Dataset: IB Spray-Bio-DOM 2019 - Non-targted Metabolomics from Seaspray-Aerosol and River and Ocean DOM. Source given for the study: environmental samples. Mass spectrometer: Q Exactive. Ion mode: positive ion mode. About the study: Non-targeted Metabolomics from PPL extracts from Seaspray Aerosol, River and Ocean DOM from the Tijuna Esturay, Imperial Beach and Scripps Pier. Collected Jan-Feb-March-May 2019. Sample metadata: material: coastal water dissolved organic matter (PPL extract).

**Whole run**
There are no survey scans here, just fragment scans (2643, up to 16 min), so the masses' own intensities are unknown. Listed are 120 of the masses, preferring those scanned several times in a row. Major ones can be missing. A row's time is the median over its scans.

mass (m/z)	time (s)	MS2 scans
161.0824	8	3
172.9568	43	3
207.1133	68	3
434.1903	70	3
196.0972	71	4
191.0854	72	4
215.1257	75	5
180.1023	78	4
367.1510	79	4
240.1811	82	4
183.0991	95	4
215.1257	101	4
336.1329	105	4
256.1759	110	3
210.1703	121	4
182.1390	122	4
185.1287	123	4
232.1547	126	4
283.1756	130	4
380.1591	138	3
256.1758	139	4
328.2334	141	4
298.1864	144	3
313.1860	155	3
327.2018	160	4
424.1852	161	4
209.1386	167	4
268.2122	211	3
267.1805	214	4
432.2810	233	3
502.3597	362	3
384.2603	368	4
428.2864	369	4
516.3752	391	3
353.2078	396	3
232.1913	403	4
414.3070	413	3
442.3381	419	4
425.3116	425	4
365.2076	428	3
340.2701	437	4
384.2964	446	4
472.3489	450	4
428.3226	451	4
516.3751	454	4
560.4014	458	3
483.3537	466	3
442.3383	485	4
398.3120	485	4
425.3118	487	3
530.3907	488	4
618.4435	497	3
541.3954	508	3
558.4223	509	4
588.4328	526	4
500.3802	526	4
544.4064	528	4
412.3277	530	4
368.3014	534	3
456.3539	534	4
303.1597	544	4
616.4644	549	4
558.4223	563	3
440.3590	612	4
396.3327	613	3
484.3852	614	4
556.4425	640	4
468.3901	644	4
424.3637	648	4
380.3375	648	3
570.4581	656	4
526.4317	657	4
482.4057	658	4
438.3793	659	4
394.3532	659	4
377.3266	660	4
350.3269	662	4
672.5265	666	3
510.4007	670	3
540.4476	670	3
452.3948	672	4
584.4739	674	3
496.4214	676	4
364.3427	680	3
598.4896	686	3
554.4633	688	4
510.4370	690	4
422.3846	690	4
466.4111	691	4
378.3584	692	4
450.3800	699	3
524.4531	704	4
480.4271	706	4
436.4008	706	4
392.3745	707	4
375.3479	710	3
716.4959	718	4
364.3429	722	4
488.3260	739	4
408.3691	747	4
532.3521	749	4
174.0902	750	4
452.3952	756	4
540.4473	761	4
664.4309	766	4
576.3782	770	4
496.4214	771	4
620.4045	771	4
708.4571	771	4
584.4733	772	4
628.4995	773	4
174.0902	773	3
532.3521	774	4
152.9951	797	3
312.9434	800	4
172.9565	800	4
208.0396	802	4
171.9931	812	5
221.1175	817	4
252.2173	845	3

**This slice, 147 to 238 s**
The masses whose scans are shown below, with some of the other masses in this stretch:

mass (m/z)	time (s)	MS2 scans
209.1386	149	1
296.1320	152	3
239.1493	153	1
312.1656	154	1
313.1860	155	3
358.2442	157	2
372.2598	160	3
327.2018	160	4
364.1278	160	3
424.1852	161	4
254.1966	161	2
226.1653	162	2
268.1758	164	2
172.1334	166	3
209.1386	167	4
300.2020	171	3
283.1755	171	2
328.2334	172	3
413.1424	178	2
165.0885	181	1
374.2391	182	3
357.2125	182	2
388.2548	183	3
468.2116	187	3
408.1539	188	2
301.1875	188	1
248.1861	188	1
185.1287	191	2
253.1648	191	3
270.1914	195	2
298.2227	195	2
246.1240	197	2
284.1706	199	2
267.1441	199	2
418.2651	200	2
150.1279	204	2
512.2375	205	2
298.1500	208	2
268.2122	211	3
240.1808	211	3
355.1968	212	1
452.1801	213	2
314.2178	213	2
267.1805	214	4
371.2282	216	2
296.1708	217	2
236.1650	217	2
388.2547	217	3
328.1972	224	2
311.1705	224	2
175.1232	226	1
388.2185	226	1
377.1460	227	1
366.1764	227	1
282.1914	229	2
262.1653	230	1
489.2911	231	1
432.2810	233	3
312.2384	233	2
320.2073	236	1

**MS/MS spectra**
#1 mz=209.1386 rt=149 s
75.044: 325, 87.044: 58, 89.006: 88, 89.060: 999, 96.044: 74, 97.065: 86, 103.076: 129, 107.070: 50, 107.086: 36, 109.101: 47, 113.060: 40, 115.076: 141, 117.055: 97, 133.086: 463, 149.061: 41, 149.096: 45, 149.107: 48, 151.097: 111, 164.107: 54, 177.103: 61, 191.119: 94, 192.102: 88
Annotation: Likely formula C9H20O5 ([M+H]+, ion C9H21O5+). (p = 0.85).
Peak formulas, by exact mass:
75.044 C3H7O2+
87.044 C4H7O2+
89.060 C4H9O2+
97.065 C6H9O+
103.076 C5H11O2+
107.070 C4H11O3+
109.101 C8H13+
115.076 C6H11O2+
151.097 C6H15O4+ (C3H6O lost)

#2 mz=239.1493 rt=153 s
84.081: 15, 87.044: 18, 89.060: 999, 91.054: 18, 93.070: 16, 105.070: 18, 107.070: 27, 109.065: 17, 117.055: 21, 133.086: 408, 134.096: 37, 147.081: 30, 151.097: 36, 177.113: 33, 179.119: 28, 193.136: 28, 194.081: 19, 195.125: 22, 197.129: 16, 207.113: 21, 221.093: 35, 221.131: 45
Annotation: [M+H]+ of C10H22O6, probably pentaethylene glycol, OCCOCCOCCOCCOCCO. (p = 0.82).
Peak formulas, by exact mass:
89.060 C4H9O2+ from *CCOCCO
Structure candidates for C10H22O6 [M+H]+, most likely first:
82% pentaethylene glycol, OCCOCCOCCOCCOCCO
18% something else

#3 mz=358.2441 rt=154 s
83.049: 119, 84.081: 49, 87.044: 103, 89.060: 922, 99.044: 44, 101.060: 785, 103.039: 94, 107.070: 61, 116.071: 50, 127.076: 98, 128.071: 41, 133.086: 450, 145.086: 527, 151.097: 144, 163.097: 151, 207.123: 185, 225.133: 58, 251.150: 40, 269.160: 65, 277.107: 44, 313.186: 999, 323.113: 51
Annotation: Likely formula C15H32O8 ([M+NH4]+, ion C15H36NO8+). (p = 0.82).
Peak formulas, by exact mass:
83.049 C5H7O+
87.044 C4H7O2+
89.060 C4H9O2+
99.044 C5H7O2+
101.060 C5H9O2+
103.039 C4H7O3+
107.070 C4H11O3+
127.076 C7H11O2+
145.086 C7H13O3+
151.097 C6H15O4+
163.097 C7H15O4+
225.133 C9H21O6+
269.160 C11H25O7+ (C4H11NO lost)
313.186 C13H29O8+ (C2H7N lost)

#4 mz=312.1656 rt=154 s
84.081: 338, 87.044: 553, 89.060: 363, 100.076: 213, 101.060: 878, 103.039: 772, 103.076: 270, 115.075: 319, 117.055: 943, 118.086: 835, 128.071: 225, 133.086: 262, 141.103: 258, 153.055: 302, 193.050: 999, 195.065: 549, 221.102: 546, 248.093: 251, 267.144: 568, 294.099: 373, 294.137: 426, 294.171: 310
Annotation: Ion formula C12H26NO8+; adduct and structure open. This scan alone may not settle the call. (p = 0.96).
Peak formulas, by exact mass:
87.044 C4H7O2+
89.060 C4H9O2+
101.060 C5H9O2+
103.039 C4H7O3+
103.076 C5H11O2+
115.075 C6H11O2+
117.055 C5H9O3+
153.055 C8H9O3+
195.065 C10H11O4+
221.102 C9H17O6+ (C3H9NO2 lost)
267.144 C11H23O7+ (CH3NO lost)

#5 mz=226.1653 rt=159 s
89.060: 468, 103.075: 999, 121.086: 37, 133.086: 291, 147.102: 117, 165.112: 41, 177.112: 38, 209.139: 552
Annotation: [M+NH4]+ of C9H20O5, probably COCCOCCOCCOCCO. (p = 0.81). Likely class: Organooxygen compounds.
Peak formulas, by exact mass:
89.060 C4H9O2+
103.075 C5H11O2+ from *CCOCCOC
147.102 C7H15O3+ from *CCOCCOCCOC
165.112 C7H17O4+ (C2H7NO lost)
209.139 C9H21O5+ (NH3 lost)
Structure candidates for C9H20O5 [M+NH4]+, most likely first:
81% COCCOCCOCCOCCO
19% something else

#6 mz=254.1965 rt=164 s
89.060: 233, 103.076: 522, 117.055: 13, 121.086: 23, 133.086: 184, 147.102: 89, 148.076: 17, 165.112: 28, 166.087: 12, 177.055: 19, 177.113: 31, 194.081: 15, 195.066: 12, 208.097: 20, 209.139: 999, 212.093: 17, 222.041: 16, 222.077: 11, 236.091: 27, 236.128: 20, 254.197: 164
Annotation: Likely formula C11H24O5 ([M+NH4]+, ion C11H28NO5+). (p = 0.78). Likely class: Organooxygen compounds.
Peak formulas, by exact mass:
89.060 C4H9O2+
103.076 C5H11O2+
209.139 C9H21O5+ (C2H7N lost)
254.197 precursor
Structure candidates for C11H24O5 [M+NH4]+, most likely first:
21% 1-[2-[2-(2-ethoxyethoxy)ethoxy]ethoxy]-2-methoxyethane, CCOCCOCCOCCOCCOC
79% something else

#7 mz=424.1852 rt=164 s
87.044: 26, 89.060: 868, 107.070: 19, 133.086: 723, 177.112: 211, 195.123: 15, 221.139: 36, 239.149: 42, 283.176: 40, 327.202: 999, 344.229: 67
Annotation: [M+NH4]+ of C14H30O11S; best candidate, uncertain: O=S(=O)(O)OCCOCCOCCOCCOCCOCCOCCO. (p = 0.69). Likely class: Organic sulfuric acids and derivatives.
Peak formulas, by exact mass:
89.060 C4H9O2+
177.112 C8H17O4+
239.149 C10H23O6+
327.202 C14H31O8+ (H3NO3S lost)
Structure candidates for C14H30O11S [M+NH4]+, most likely first:
69% O=S(=O)(O)OCCOCCOCCOCCOCCOCCOCCO
31% something else

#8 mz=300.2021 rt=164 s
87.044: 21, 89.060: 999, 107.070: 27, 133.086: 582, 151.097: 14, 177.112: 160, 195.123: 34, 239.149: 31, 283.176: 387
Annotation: [M+NH4]+ of C12H26O7, probably Hexaethylene glycol, OCCOCCOCCOCCOCCOCCO. (p = 0.77).
Peak formulas, by exact mass:
89.060 C4H9O2+ from *CCOCCO
283.176 C12H27O7+ (NH3 lost)
Structure candidates for C12H26O7 [M+NH4]+, most likely first:
77% Hexaethylene glycol, OCCOCCOCCOCCOCCOCCO
23% something else

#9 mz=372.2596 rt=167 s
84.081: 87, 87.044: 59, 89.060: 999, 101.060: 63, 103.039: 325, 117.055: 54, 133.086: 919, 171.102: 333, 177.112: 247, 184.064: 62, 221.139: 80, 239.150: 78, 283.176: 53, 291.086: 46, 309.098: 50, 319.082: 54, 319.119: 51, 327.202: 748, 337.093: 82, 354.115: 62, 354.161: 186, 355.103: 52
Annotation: Ion formula probably C16H38NO8+. (p = 0.59).
Peak formulas, by exact mass:
87.044 C4H7O2+
89.060 C4H9O2+
101.060 C5H9O2+
103.039 C4H7O3+
117.055 C5H9O3+
171.102 C9H15O3+
177.112 C8H17O4+
239.150 C10H23O6+
283.176 C12H27O7+ (C4H11NO lost)
327.202 C14H31O8+ (C2H7N lost)

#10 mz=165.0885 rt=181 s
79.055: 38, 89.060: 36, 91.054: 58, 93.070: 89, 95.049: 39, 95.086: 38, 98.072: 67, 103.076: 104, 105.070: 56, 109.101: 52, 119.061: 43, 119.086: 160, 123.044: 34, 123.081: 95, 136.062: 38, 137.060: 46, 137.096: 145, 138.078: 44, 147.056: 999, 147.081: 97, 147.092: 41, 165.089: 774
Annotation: Low-mass fragments fit 123.081 C8H11O+, 109.101 C8H13+, 103.076 C5H11O2+, 98.072 C4H8N3+, 93.070 C7H9+, 91.054 C7H7+. No confident formula. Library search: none.

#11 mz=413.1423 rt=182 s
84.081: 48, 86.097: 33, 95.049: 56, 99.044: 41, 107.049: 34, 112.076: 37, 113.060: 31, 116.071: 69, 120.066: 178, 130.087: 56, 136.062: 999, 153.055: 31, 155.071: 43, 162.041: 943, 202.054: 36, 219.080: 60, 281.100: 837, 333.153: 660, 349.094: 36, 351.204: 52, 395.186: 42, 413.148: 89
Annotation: [M+H]+ of C15H20N6O8, probably N6-Threonylcarbamoyladenosine, CC(O)C(NC(=O)Nc1ncnc2c1ncn2C1OC(CO)C(O)C1O)C(=O)O. (p = 0.72).
Peak formulas, by exact mass:
84.081 C5H10N+
95.049 C6H7O+
99.044 C5H7O2+
116.071 C5H10NO2+
120.066 C4H10NO3+ from *NC(C(=O)O)C(C)O
130.087 C6H12NO2+
136.062 C5H6N5+ protonated adenine
155.071 C8H11O3+
162.041 C6H4N5O+
281.100 C10H13N6O4+ from *n1cnc2c(NC(=O)NC(C(=O)O)C(C)O)ncnc21
Structure candidates for C15H20N6O8 [M+H]+, most likely first:
72% N6-Threonylcarbamoyladenosine, CC(O)C(NC(=O)Nc1ncnc2c1ncn2C1OC(CO)C(O)C1O)C(=O)O
28% something else

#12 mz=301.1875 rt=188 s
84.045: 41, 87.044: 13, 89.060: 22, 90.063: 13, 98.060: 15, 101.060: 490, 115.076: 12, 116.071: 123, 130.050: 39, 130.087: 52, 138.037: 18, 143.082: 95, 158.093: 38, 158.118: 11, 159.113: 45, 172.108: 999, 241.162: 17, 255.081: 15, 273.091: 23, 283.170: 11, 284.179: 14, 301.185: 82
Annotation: Low-mass fragments fit 172.108 C7H14N3O2+, 143.082 C6H11N2O2+, 130.087 C6H12NO2+, 116.071 C5H10NO2+, 101.060 C5H9O2+. Candidate ion formulas, none certain: C13H25N4O4+ 0.38. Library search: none.

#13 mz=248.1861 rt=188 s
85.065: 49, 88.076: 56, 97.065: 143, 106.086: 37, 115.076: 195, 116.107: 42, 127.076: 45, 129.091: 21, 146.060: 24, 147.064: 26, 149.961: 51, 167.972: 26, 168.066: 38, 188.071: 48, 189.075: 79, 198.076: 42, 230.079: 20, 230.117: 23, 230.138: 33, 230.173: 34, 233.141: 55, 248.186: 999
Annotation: Ion formula probably C12H26NO4+. (p = 0.85).
Peak formulas, by exact mass:
85.065 C5H9O+
88.076 C4H10NO+
97.065 C6H9O+
106.086 C4H12NO2+
115.076 C6H11O2+
116.107 C6H14NO+
127.076 C7H11O2+
129.091 C7H13O2+
248.186 precursor

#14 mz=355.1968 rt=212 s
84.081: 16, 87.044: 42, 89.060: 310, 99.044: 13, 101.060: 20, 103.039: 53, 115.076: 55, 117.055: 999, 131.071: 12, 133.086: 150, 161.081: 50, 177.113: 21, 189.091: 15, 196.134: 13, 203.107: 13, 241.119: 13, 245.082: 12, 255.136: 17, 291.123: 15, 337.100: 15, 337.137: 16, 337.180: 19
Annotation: [M+H]+ of C15H30O9; best candidate, uncertain: COC(=O)COCCOCCOCCOCCOCCOCCO. (p = 0.60).
Peak formulas, by exact mass:
87.044 C4H7O2+
89.060 C4H9O2+
103.039 C4H7O3+
115.076 C6H11O2+
117.055 C5H9O3+
161.081 C7H13O4+
Structure candidates for C15H30O9 [M+H]+, most likely first:
60% COC(=O)COCCOCCOCCOCCOCCOCCO
40% something else

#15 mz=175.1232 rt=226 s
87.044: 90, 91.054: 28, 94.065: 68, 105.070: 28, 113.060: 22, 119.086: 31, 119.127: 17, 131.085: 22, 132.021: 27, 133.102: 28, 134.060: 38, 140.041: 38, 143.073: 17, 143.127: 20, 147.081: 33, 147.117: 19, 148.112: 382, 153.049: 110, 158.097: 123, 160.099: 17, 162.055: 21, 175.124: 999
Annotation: Ion formula C11H15N2+; adduct and structure open. May be an in-source fragment. (p = 0.99).
Peak formulas, by exact mass:
91.054 C7H7+ (C4H8N2 lost)
94.065 C6H8N+ (C5H7N lost)
105.070 C8H9+ (C3H6N2 lost)
119.086 C9H11+ (C2H4N2 lost)
131.085 C10H11+ (CH4N2 lost)
148.112 C10H14N+ (HCN lost)
158.097 C11H12N+ (NH3 lost)
175.124 precursor

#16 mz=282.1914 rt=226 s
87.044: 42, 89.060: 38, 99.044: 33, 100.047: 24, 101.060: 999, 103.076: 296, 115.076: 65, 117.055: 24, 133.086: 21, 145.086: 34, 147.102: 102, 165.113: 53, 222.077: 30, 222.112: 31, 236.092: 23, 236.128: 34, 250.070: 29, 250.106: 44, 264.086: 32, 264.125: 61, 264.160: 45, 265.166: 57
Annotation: Likely formula C12H24O6 ([M+NH4]+, ion C12H28NO6+). (p = 0.98).
Peak formulas, by exact mass:
87.044 C4H7O2+
101.060 C5H9O2+
103.076 C5H11O2+
115.076 C6H11O2+
147.102 C7H15O3+
165.113 C7H17O4+
265.166 C12H25O6+ (NH3 lost)
Structure candidates for C12H24O6 [M+NH4]+, most likely first:
34% ethyl 3-[2-[2-(2-methoxyethoxy)ethoxy]ethoxy]propanoate, CCOC(=O)CCOCCOCCOCCOC
12% 3-[2-[2-[2-(2-methoxyethoxy)ethoxy]ethoxy]ethoxy]propanal, COCCOCCOCCOCCOCCC=O
6% COCCOCCOCCOCCOCC(C)=O
3% COCCOCCOCCOCCOCC1CO1
45% something else

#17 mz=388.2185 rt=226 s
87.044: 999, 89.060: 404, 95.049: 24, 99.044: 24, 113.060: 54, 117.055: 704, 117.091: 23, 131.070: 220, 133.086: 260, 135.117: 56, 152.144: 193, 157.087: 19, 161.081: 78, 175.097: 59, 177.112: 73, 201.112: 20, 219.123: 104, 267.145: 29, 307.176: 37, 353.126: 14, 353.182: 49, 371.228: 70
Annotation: Ion formula probably C15H34NO10+. (p = 0.75).
Peak formulas, by exact mass:
87.044 C4H7O2+
89.060 C4H9O2+
113.060 C6H9O2+
117.055 C5H9O3+
131.070 C6H11O3+
135.117 C10H15+
152.144 C10H18N+
161.081 C7H13O4+
175.097 C8H15O4+
177.112 C8H17O4+
353.182 C15H29O9+ (H2O + NH3 lost)

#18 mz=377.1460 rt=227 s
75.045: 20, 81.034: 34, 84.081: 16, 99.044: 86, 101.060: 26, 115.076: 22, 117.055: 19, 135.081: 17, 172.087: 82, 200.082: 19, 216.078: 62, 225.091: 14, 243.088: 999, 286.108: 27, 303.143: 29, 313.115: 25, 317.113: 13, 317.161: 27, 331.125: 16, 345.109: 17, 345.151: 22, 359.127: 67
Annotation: Tentative: Riboflavin (C17H20N4O6, [M+H]+), Cc1cc2nc3c(O)nc(=O)nc-3n(CC(O)C(O)C(O)CO)c2cc1C, or a close isomer.
Peak formulas, by exact mass:
75.045 C3H7O2+
81.034 C5H5O+
99.044 C5H7O2+
117.055 C5H9O3+
172.087 C10H10N3+
200.082 C11H10N3O+
216.078 C11H10N3O2+
243.088 C12H11N4O2+

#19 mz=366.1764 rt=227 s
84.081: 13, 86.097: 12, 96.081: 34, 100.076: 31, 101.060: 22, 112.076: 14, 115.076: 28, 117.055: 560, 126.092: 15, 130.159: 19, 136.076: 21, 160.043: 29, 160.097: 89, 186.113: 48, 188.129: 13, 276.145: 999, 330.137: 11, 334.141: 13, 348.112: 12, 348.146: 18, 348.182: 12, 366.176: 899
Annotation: Likely formula C15H27NO9 ([M+H]+, ion C15H28NO9+). (p = 0.79).
Peak formulas, by exact mass:
117.055 C5H9O3+
160.097 C7H14NO3+
186.113 C9H16NO3+
276.145 C12H22NO6+ (C3H6O3 lost)
366.176 precursor

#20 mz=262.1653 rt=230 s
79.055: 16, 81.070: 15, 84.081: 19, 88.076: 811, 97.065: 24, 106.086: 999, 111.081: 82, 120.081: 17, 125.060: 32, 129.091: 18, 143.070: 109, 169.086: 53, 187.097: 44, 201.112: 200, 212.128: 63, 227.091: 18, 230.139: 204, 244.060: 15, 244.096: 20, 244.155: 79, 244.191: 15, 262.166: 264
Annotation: Ion formula C12H24NO5+; adduct and structure open. (p = 1.00).
Peak formulas, by exact mass:
88.076 C4H10NO+
106.086 C4H12NO2+
111.081 C7H11O+
143.070 C7H11O3+
169.086 C9H13O3+
187.097 C9H15O4+ (C3H9NO lost)
201.112 C10H17O4+ (C2H7NO lost)
212.128 C11H18NO3+
230.139 C11H20NO4+ (CH4O lost)
244.155 C12H22NO4+ (H2O lost)
262.166 precursor

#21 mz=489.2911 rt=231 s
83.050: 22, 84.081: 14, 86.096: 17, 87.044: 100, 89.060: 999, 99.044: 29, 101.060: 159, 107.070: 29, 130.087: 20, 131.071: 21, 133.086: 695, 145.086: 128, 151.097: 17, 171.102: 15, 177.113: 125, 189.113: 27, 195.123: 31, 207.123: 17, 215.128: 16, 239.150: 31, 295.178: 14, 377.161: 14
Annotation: Ion formula C21H45O12+; adduct and structure open. (p = 0.97).
Peak formulas, by exact mass:
87.044 C4H7O2+
89.060 C4H9O2+
101.060 C5H9O2+
145.086 C7H13O3+
177.113 C8H17O4+

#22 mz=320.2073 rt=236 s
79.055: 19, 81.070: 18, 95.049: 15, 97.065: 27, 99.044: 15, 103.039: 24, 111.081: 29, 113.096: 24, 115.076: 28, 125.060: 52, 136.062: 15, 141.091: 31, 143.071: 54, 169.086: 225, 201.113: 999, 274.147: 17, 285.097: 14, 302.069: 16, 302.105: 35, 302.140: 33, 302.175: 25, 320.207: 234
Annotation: Ion formula probably C15H30NO6+. (p = 0.61).
Peak formulas, by exact mass:
125.060 C7H9O2+
143.071 C7H11O3+
169.086 C9H13O3+
201.113 C10H17O4+
320.207 precursor

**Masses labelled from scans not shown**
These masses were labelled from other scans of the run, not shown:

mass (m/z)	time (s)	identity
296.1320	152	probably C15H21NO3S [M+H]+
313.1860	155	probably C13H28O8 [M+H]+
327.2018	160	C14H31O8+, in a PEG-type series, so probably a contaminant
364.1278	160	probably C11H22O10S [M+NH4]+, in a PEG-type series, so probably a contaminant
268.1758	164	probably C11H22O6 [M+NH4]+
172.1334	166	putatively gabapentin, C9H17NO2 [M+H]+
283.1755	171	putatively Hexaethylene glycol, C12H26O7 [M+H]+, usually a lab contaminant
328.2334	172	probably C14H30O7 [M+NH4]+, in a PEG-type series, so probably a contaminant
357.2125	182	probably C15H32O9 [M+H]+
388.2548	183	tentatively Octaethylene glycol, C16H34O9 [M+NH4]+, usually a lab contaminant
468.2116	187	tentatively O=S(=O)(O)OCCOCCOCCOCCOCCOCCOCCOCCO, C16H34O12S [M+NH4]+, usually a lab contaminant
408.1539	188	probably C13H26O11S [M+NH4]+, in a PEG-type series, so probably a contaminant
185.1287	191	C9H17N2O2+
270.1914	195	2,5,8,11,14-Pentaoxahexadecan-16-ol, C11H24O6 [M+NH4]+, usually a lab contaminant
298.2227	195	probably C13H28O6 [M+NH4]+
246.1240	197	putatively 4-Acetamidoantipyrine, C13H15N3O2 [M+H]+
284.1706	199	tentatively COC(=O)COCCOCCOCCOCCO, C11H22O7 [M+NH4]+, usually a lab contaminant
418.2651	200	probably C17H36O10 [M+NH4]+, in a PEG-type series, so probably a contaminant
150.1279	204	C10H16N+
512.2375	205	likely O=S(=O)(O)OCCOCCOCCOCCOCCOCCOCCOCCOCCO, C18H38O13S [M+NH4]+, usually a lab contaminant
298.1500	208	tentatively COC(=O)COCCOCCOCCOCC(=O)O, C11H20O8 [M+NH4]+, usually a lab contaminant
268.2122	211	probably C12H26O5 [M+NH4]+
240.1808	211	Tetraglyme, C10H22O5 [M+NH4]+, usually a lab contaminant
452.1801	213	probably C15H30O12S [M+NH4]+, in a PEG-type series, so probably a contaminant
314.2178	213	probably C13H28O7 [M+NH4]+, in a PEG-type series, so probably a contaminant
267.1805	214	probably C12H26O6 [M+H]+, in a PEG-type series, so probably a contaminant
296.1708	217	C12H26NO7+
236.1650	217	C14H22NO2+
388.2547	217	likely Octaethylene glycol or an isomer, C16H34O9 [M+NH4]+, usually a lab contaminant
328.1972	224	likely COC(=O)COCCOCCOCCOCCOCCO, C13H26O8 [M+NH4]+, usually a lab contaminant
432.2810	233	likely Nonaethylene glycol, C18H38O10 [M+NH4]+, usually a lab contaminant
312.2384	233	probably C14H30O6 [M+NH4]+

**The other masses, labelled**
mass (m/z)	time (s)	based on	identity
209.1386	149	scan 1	probably C9H20O5 [M+H]+
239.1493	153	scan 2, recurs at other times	likely pentaethylene glycol, C10H22O6 [M+H]+, usually a lab contaminant (perhaps background, or a peak's tail)
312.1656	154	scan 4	probably C12H26NO8+
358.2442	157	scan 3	probably C15H32O8 [M+NH4]+
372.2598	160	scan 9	tentatively C16H38NO8+, in a PEG-type series, so probably a contaminant
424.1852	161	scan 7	tentatively O=S(=O)(O)OCCOCCOCCOCCOCCOCCOCCO, C14H30O11S [M+NH4]+, usually a lab contaminant
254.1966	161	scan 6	probably C11H24O5 [M+NH4]+
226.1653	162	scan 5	likely COCCOCCOCCOCCO, C9H20O5 [M+NH4]+, usually a lab contaminant
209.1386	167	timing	probably [M+H]+ of the molecule that gives 226.1653 (likely COCCOCCOCCOCCO), usually a lab contaminant
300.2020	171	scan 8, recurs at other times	likely Hexaethylene glycol, C12H26O7 [M+NH4]+, usually a lab contaminant (perhaps background, or a peak's tail)
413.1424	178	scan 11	likely N6-Threonylcarbamoyladenosine, C15H20N6O8 [M+H]+
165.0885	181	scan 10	unlabelled
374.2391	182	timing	probably [M+NH4]+ of the molecule that gives 357.2125 (C15H32O9)
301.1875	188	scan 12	unlabelled
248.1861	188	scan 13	tentatively C12H26NO4+
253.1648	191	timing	probably [M+H]+ of the molecule that gives 270.1914 (2,5,8,11,14-Pentaoxahexadecan-16-ol), usually a lab contaminant
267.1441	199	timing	probably [M+H]+ of the molecule that gives 284.1706 (tentatively COC(=O)COCCOCCOCCOCCO), usually a lab contaminant
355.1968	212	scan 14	tentatively COC(=O)COCCOCCOCCOCCOCCOCCO, C15H30O9 [M+H]+, usually a lab contaminant
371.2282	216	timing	probably [M+H]+ of the molecule that gives 388.2547 (likely Octaethylene glycol or an isomer), usually a lab contaminant
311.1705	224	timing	probably [M+H]+ of the molecule that gives 328.1972 (likely COC(=O)COCCOCCOCCOCCOCCO), usually a lab contaminant
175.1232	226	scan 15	C11H15N2+
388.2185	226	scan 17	tentatively C15H34NO10+
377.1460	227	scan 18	tentatively Riboflavin or an isomer, C17H20N4O6 [M+H]+
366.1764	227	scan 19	probably C15H27NO9 [M+H]+
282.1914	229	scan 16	probably C12H24O6 [M+NH4]+
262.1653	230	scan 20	C12H24NO5+
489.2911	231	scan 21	C21H45O12+
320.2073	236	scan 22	tentatively C15H30NO6+

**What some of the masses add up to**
- At 162 s, 2 masses probably come from one molecule, likely COCCOCCOCCOCCO (C9H20O5), usually a lab contaminant: 226.1653 [M+NH4]+ and 209.1386 [M+H]+.
- At 182 s, 2 masses probably come from one molecule, C15H32O9: 357.2125 [M+H]+ and 374.2391 [M+NH4]+.
- At 195 s, 2 masses probably come from one molecule, 2,5,8,11,14-Pentaoxahexadecan-16-ol (C11H24O6), usually a lab contaminant: 270.1914 [M+NH4]+ and 253.1648 [M+H]+.
- At 199 s, 2 masses probably come from one molecule, tentatively COC(=O)COCCOCCOCCOCCO (C11H22O7), usually a lab contaminant: 284.1706 [M+NH4]+ and 267.1441 [M+H]+.
- At 217 s, 2 masses probably come from one molecule, likely Octaethylene glycol or an isomer (C16H34O9), usually a lab contaminant: 388.2547 [M+NH4]+ and 371.2282 [M+H]+.
- At 224 s, 2 masses probably come from one molecule, likely COC(=O)COCCOCCOCCOCCOCCO (C13H26O8), usually a lab contaminant: 328.1972 [M+NH4]+ and 311.1705 [M+H]+.